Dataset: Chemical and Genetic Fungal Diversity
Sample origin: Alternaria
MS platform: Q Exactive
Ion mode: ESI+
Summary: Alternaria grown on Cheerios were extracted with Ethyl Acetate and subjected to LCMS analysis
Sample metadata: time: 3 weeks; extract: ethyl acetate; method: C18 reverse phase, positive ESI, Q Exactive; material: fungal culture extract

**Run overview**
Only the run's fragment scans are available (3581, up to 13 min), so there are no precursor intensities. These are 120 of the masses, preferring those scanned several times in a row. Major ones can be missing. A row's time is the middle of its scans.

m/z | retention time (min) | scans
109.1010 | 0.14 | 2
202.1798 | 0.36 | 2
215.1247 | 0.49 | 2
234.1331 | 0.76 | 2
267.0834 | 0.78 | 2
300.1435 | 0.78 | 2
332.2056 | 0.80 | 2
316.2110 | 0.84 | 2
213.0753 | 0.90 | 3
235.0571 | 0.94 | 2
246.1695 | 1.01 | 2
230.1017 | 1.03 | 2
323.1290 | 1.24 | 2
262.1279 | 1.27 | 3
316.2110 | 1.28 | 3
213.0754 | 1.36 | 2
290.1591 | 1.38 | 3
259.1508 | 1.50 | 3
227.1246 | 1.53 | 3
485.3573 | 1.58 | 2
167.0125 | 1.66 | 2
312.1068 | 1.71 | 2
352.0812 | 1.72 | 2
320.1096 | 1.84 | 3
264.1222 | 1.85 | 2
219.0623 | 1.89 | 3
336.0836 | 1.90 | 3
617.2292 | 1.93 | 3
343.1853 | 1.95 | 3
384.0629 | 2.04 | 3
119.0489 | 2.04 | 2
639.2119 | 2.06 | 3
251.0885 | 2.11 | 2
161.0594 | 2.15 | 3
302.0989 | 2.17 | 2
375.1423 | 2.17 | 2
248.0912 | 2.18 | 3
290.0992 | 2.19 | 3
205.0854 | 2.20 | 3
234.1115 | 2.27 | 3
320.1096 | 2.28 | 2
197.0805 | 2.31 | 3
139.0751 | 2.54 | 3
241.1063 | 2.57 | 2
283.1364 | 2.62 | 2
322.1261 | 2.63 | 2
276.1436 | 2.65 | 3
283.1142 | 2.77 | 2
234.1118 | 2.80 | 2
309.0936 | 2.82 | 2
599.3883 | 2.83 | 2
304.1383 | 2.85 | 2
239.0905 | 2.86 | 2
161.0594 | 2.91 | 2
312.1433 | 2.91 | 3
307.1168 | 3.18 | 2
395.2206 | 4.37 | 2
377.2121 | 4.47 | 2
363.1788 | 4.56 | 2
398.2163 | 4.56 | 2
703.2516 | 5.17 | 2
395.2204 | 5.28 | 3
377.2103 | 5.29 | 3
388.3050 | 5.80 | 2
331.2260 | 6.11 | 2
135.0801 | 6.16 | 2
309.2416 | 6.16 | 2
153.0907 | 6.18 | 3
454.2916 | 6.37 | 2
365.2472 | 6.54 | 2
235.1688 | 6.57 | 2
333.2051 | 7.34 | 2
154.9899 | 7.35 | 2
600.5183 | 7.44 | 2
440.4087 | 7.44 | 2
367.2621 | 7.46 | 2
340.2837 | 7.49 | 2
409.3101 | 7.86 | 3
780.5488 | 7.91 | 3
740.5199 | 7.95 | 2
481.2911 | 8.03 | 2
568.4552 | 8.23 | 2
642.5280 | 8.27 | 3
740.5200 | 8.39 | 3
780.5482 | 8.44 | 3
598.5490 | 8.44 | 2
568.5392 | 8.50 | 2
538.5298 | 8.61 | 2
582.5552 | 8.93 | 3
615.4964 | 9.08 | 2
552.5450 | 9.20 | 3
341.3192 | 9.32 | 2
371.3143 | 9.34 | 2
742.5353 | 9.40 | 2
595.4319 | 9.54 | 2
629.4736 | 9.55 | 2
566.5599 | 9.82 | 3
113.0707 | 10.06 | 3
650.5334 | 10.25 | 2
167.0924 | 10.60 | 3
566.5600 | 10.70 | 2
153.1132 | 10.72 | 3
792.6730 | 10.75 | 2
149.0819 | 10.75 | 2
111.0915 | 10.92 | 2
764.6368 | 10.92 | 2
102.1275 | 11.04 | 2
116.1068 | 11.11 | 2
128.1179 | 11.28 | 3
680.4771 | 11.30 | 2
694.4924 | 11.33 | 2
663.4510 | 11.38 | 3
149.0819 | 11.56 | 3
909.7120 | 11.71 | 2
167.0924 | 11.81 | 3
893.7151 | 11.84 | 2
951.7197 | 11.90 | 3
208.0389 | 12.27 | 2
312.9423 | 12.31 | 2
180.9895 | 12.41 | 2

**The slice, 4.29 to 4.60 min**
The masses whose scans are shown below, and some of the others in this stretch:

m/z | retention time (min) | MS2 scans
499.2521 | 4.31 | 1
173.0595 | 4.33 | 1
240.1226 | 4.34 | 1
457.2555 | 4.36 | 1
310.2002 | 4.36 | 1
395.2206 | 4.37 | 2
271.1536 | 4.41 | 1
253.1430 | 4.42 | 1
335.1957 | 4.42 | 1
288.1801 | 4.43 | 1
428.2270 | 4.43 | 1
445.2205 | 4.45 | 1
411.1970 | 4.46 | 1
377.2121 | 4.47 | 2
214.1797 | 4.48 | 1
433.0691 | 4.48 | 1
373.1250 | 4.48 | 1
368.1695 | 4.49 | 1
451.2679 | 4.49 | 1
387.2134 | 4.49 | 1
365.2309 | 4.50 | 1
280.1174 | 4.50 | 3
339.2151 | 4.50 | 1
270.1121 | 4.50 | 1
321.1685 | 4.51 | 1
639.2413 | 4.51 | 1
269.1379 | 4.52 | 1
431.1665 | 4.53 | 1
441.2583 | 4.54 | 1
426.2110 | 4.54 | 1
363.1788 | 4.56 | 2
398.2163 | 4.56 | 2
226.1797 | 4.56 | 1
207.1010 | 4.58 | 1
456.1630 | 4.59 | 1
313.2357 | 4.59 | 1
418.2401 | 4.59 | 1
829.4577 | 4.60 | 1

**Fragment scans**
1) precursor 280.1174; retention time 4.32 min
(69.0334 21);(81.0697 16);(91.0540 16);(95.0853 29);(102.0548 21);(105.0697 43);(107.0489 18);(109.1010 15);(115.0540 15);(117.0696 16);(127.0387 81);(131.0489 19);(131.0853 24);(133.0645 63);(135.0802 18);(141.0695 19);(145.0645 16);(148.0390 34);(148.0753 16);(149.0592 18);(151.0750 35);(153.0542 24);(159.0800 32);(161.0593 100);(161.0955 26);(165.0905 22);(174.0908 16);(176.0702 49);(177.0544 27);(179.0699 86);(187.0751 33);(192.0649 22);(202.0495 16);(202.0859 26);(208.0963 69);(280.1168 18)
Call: Ion formula C14H18NO5+; adduct and structure open. (p = 0.99).
Chance of each structure:
  0.32 C=C1C(O)C2(C(=O)N1OC)C(=CCC)C=CC(=O)C2O as [M+H]+
  0.08 CCC=C1C=CC(=O)C(O)C12C(=O)N(OC)C1(C)OC21 as [M+H]+
  0.04 CC=CC1C=CC(=O)C(O)C12C(=O)N(OC)C(C)(O)C2O as [M+H-H2O]+
  0.56 not listed

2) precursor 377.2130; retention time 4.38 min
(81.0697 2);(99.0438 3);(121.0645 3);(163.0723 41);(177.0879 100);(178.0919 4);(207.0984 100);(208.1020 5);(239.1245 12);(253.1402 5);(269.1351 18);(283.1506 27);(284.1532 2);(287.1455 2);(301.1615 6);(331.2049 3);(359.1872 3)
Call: Level 2: C14H28N6O6 | [M+H]+ | COCN(CO)c1nc(N(COC)COC)nc(N(COC)COC)n1 Regioisomers cannot be ruled out by MS2.

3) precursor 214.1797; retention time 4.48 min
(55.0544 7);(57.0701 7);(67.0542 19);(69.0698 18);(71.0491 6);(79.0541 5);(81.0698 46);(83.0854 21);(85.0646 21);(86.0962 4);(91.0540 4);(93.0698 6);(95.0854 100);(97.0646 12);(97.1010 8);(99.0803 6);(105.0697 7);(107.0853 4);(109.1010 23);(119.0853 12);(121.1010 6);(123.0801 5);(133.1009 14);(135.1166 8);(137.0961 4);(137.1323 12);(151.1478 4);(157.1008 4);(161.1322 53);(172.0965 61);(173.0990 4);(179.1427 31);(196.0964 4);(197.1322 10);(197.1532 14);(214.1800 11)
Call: Ion formula C12H24NO2+; adduct and structure open. (p = 0.99)

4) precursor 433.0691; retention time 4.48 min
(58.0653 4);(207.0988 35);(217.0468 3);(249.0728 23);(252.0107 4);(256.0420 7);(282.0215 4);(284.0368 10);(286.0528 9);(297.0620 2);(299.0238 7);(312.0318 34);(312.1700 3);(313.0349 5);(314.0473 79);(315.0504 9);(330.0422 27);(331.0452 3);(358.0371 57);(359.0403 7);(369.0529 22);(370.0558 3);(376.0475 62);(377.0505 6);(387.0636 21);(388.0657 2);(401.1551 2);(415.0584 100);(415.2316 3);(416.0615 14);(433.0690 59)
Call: Likely iron adduct ion: FeC18H21N2O7+. (p = 0.57)

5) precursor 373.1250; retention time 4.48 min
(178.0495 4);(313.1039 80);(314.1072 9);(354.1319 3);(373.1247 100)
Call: C18H22NaO7+; most likely C18H22O7 as [M+Na]+. No structure assigned. (p = 1.00).
Chance of each structure for C18H22O7 [M+Na]+:
  0.09 Alterchromanone A, CC(=O)OC(C)CCCC1CC(=O)c2c(CC(=O)O)cc(O)cc2O1
  0.04 CC(=O)OC1CCCC(C)OC(=O)Cc2cc(O)cc(O)c2C(=O)C1 (in silico)
  0.87 not listed

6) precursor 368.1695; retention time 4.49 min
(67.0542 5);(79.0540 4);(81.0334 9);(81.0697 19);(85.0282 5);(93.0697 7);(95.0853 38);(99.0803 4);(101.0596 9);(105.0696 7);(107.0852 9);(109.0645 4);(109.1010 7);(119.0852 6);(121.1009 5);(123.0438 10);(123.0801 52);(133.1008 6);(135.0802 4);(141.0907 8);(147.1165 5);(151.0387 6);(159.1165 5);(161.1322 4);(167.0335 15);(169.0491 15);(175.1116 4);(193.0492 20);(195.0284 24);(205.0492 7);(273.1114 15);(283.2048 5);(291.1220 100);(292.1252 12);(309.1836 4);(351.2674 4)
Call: Appears at about the same time as scan 5, and the two masses fit one molecule, C18H22O7, as [M+Na]+ there and [M+NH4]+ here. The ion is then C18H26NO7+.
Chance of each structure for C18H22O7 [M+NH4]+:
  0.15 CC(=O)OC1CCCC(C)OC(=O)Cc2cc(O)cc(O)c2C(=O)C1 (in silico)
  0.06 Alterchromanone A, CC(=O)OC(C)CCCC1CC(=O)c2c(CC(=O)O)cc(O)cc2O1
  0.79 not listed

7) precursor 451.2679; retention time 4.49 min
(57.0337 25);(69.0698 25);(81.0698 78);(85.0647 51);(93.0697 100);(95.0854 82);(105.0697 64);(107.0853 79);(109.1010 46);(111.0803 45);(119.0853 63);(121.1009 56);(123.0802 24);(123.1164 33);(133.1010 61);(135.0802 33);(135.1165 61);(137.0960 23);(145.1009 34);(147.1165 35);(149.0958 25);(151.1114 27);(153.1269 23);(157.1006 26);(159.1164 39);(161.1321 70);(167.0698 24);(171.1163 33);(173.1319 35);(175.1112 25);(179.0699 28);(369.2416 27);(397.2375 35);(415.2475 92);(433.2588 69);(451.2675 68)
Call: C25H39O7+; most likely C25H38O7 as [M+H]+. No structure assigned. (p = 0.75)

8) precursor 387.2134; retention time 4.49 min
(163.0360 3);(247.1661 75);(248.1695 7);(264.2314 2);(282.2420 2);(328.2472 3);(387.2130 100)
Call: C21H32NaO5+; most likely C21H32O5 as [M+Na]+. No structure assigned. (p = 0.98).
Chance of each structure for C21H32O5 [M+Na]+:
  0.22 Talarolutin B, CC1CC(=O)C2=C(O1)OC1(C)CCC3C(C)(C)C(O)CC(O)C3(C)C1C2
  0.11 Tricycloalternarene 6a, CC(CCC(O)C(C)(C)O)C1=CCC2(C)OC3=C(CC12)C(=O)CCC3O
  0.11 Tricycloalternarene E, CC(CO)CCCC(C)C1=CCC2(C)OC3=C(CC12O)C(=O)C(O)CC3
  0.08 Tricycloalternarene 6b, CC(CCC(O)C(C)(C)O)C1=CCC2(C)OC3=C(CC12)C(=O)C(O)CC3
  0.48 not listed

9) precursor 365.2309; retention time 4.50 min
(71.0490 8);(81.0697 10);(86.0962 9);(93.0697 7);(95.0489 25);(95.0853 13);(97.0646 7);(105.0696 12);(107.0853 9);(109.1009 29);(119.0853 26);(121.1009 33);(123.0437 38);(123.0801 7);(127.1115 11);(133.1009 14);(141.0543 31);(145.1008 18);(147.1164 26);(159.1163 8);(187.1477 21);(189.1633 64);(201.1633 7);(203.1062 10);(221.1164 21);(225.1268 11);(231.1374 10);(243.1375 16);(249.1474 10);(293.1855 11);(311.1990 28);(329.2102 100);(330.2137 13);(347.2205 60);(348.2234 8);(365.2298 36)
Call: Appears at about the same time as scan 8, and together they fit one molecule, C21H32O5, as [M+Na]+ there and [M+H]+ here. That would make the ion C21H33O5+.

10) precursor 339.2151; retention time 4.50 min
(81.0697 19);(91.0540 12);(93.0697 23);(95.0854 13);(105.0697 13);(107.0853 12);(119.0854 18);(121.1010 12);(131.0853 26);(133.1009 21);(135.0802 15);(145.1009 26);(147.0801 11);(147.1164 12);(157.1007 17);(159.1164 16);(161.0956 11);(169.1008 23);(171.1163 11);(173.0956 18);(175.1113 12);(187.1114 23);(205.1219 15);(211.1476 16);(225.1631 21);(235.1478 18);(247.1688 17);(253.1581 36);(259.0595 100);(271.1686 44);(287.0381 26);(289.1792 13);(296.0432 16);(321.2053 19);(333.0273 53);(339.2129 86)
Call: Neutral losses: H2O to 321.2053. By mass alone: 169.1008 C13H13+, 145.1009 C11H13+, 133.1009 C10H13+, 131.0853 C10H11+, 93.0697 C7H9+.

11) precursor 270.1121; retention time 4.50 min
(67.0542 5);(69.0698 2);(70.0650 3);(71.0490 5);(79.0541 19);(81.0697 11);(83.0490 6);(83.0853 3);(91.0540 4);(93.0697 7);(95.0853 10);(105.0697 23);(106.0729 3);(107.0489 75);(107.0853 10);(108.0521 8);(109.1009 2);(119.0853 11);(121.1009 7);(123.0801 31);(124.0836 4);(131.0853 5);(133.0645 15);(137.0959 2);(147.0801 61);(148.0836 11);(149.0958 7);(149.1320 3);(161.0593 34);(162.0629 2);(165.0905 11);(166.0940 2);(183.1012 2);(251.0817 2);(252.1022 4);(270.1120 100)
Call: Tentative composition C16H16NO3+. (p = 0.89)

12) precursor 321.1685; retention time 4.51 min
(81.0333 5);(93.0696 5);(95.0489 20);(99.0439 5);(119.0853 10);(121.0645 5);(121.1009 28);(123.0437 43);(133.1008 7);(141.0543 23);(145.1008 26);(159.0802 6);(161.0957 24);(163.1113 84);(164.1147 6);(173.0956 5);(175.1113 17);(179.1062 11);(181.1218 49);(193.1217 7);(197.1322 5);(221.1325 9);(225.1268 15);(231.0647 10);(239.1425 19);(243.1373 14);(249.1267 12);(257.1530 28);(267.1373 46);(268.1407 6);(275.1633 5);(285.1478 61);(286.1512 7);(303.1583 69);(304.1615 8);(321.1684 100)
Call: C18H25O5+; most likely C18H24O5 as [M+H]+. No structure assigned. (p = 0.97).
Chance of each structure for C18H24O5 [M+H]+:
  0.04 CC12CCC3C(CCC4(O)C(O)C(=O)C=CC34O)C1CCC2=O
  0.03 Tricycloalternarene L, CC(CCC(=O)O)C1=CCC2(C)OC3=C(CC12)C(=O)CCC3O
  0.03 Tricycloalternarene a, CC(CCC(=O)O)C1=CCC2(C)OC3=C(CC12)C(=O)C(O)CC3
  0.90 not listed

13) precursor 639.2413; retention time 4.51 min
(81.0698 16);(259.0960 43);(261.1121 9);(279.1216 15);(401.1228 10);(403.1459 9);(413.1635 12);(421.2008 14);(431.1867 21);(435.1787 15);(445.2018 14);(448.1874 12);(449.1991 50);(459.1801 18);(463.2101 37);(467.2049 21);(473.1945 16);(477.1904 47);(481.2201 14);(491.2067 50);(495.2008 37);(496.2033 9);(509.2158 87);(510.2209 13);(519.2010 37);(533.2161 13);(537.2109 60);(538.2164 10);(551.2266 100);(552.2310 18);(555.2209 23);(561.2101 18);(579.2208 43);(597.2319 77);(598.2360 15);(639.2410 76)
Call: Neutral losses: C2H2O to 597.2319, C2H4O2 to 579.2208, C6H10O5 to 477.1904, C6H8O6 to 463.2101. Tentatively CC(=O)OC1(C)C(=O)C2=COC3(C=C2C(=C2C(=O)C(C)(OC(C)=O)C(=O)C4=COC5(CCCC(C)O5)CC42)C1=O)CCCC(C)O3 or a related isomer (C34H38O12, [M+H]+). (p = 0.65).
Chance of each structure for C34H38O12 [M+H]+:
  0.36 CC(=O)OC1(C)C(=O)C2=COC3(C=C2C(=C2C(=O)C(C)(OC(C)=O)C(=O)C4=COC5(CCCC(C)O5)CC42)C1=O)CCCC(C)O3
  0.05 Cochliodone H, CC(=O)OC1(C)C(=O)C2=COC(CCCC(C)O)=CC2=C(C2=C3CC4(CCCC(C)O4)OC=C3C(=O)C(C)(OC(C)=O)C2=O)C1=O
  0.03 Cochliodone E, CC(=O)OC1(C)C(=O)C2=COC(CCCC(C)O)=CC2=C(C2=C3C=C(CCCC(C)O)OC=C3C(=O)C(C)(OC(C)=O)C2=O)C1=O
  0.56 not listed

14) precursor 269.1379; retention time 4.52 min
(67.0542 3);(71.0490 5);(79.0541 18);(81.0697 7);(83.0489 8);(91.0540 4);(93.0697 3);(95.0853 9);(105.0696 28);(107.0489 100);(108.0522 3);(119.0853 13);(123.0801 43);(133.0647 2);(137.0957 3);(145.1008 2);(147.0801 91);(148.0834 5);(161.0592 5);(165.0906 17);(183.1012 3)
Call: Neutral losses: C6H10O4 to 123.0801. C14H21O5+; most likely C14H20O5 as [M+H]+. No structure assigned. (p = 0.85)

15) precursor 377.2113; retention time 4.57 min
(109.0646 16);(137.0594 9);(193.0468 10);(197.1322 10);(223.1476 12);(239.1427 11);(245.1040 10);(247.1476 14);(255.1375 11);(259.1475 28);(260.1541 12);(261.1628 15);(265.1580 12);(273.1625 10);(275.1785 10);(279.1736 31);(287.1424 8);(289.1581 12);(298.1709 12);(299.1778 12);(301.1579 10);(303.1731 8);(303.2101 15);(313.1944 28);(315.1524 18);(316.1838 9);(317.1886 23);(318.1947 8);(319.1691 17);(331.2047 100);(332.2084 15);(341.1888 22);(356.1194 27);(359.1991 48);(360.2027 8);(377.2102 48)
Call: Neutral losses: CH2O2 + H2O to 313.1944, C2H2O3 to 303.2101. C25H29O3+; most likely C25H28O3 as [M+H]+. No structure assigned. (p = 0.81)

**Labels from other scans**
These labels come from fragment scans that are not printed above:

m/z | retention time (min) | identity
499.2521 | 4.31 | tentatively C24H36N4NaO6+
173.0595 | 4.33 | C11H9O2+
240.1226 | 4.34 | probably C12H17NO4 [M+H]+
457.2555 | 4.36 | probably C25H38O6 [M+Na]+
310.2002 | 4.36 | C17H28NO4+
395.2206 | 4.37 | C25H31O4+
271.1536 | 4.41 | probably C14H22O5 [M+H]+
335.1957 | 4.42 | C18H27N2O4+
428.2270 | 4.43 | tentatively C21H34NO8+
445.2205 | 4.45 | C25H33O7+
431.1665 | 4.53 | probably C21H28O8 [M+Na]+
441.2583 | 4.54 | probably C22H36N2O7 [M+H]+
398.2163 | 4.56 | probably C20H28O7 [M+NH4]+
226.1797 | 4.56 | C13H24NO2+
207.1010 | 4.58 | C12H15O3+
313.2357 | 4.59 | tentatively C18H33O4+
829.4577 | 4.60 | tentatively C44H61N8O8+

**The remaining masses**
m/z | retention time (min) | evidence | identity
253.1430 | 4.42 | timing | probably [M+H-H2O]+ of the molecule that gives 271.1536 (C14H22O5)
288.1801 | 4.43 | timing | probably [M+NH4]+ of the molecule that gives 271.1536 (C14H22O5)
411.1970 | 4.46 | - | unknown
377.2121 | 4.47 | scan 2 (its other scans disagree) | putatively COCN(CO)c1nc(N(COC)COC)nc(N(COC)COC)n1, C14H28N6O6 [M+H]+, usually a lab contaminant
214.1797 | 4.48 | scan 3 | C12H24NO2+
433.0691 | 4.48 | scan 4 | probably an iron adduct ion
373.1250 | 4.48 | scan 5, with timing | probably [M+Na]+ of the molecule that gives 368.1695 (C18H22O7)
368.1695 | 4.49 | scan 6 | probably C18H22O7 [M+NH4]+
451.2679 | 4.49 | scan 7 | probably C25H38O7 [M+H]+
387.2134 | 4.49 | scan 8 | probably C21H32O5 [M+Na]+
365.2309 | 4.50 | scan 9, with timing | probably [M+H]+ of the molecule that gives 387.2134 (C21H32O5)
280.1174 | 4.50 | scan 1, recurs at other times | C14H18NO5+ (perhaps background, or a peak's tail)
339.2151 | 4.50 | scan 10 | unknown
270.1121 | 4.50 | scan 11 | tentatively C16H16NO3+
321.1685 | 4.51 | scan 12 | probably C18H24O5 [M+H]+
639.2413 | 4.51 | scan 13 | tentatively CC(=O)OC1(C)C(=O)C2=COC3(C=C2C(=C2C(=O)C(C)(OC(C)=O)C(=O)C4=COC5(CCCC(C)O5)CC42)C1=O)CCCC(C)O3 or an isomer, C34H38O12 [M+H]+
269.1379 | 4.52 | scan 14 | probably C14H20O5 [M+H]+
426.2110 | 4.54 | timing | probably [M+NH4]+ of the molecule that gives 431.1665 (C21H28O8)
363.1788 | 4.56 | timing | probably [M+H-H2O]+ of the molecule that gives 398.2163 (C20H28O7)
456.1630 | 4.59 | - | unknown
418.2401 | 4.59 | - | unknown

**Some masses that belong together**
- At 4.41 min, 3 masses probably come from one molecule, C14H22O5: 271.1536 [M+H]+, 288.1801 [M+NH4]+ and 253.1430 [M+H-H2O]+.
- At 4.49 min, 2 masses probably come from one molecule, C18H22O7: 368.1695 [M+NH4]+ and 373.1250 [M+Na]+.
- At 4.49 min, 2 masses probably come from one molecule, C21H32O5: 387.2134 [M+Na]+ and 365.2309 [M+H]+.
- At 4.53 min, 2 masses probably come from one molecule, C21H28O8: 431.1665 [M+Na]+ and 426.2110 [M+NH4]+.
- At 4.56 min, 2 masses probably come from one molecule, C20H28O7: 398.2163 [M+NH4]+ and 363.1788 [M+H-H2O]+.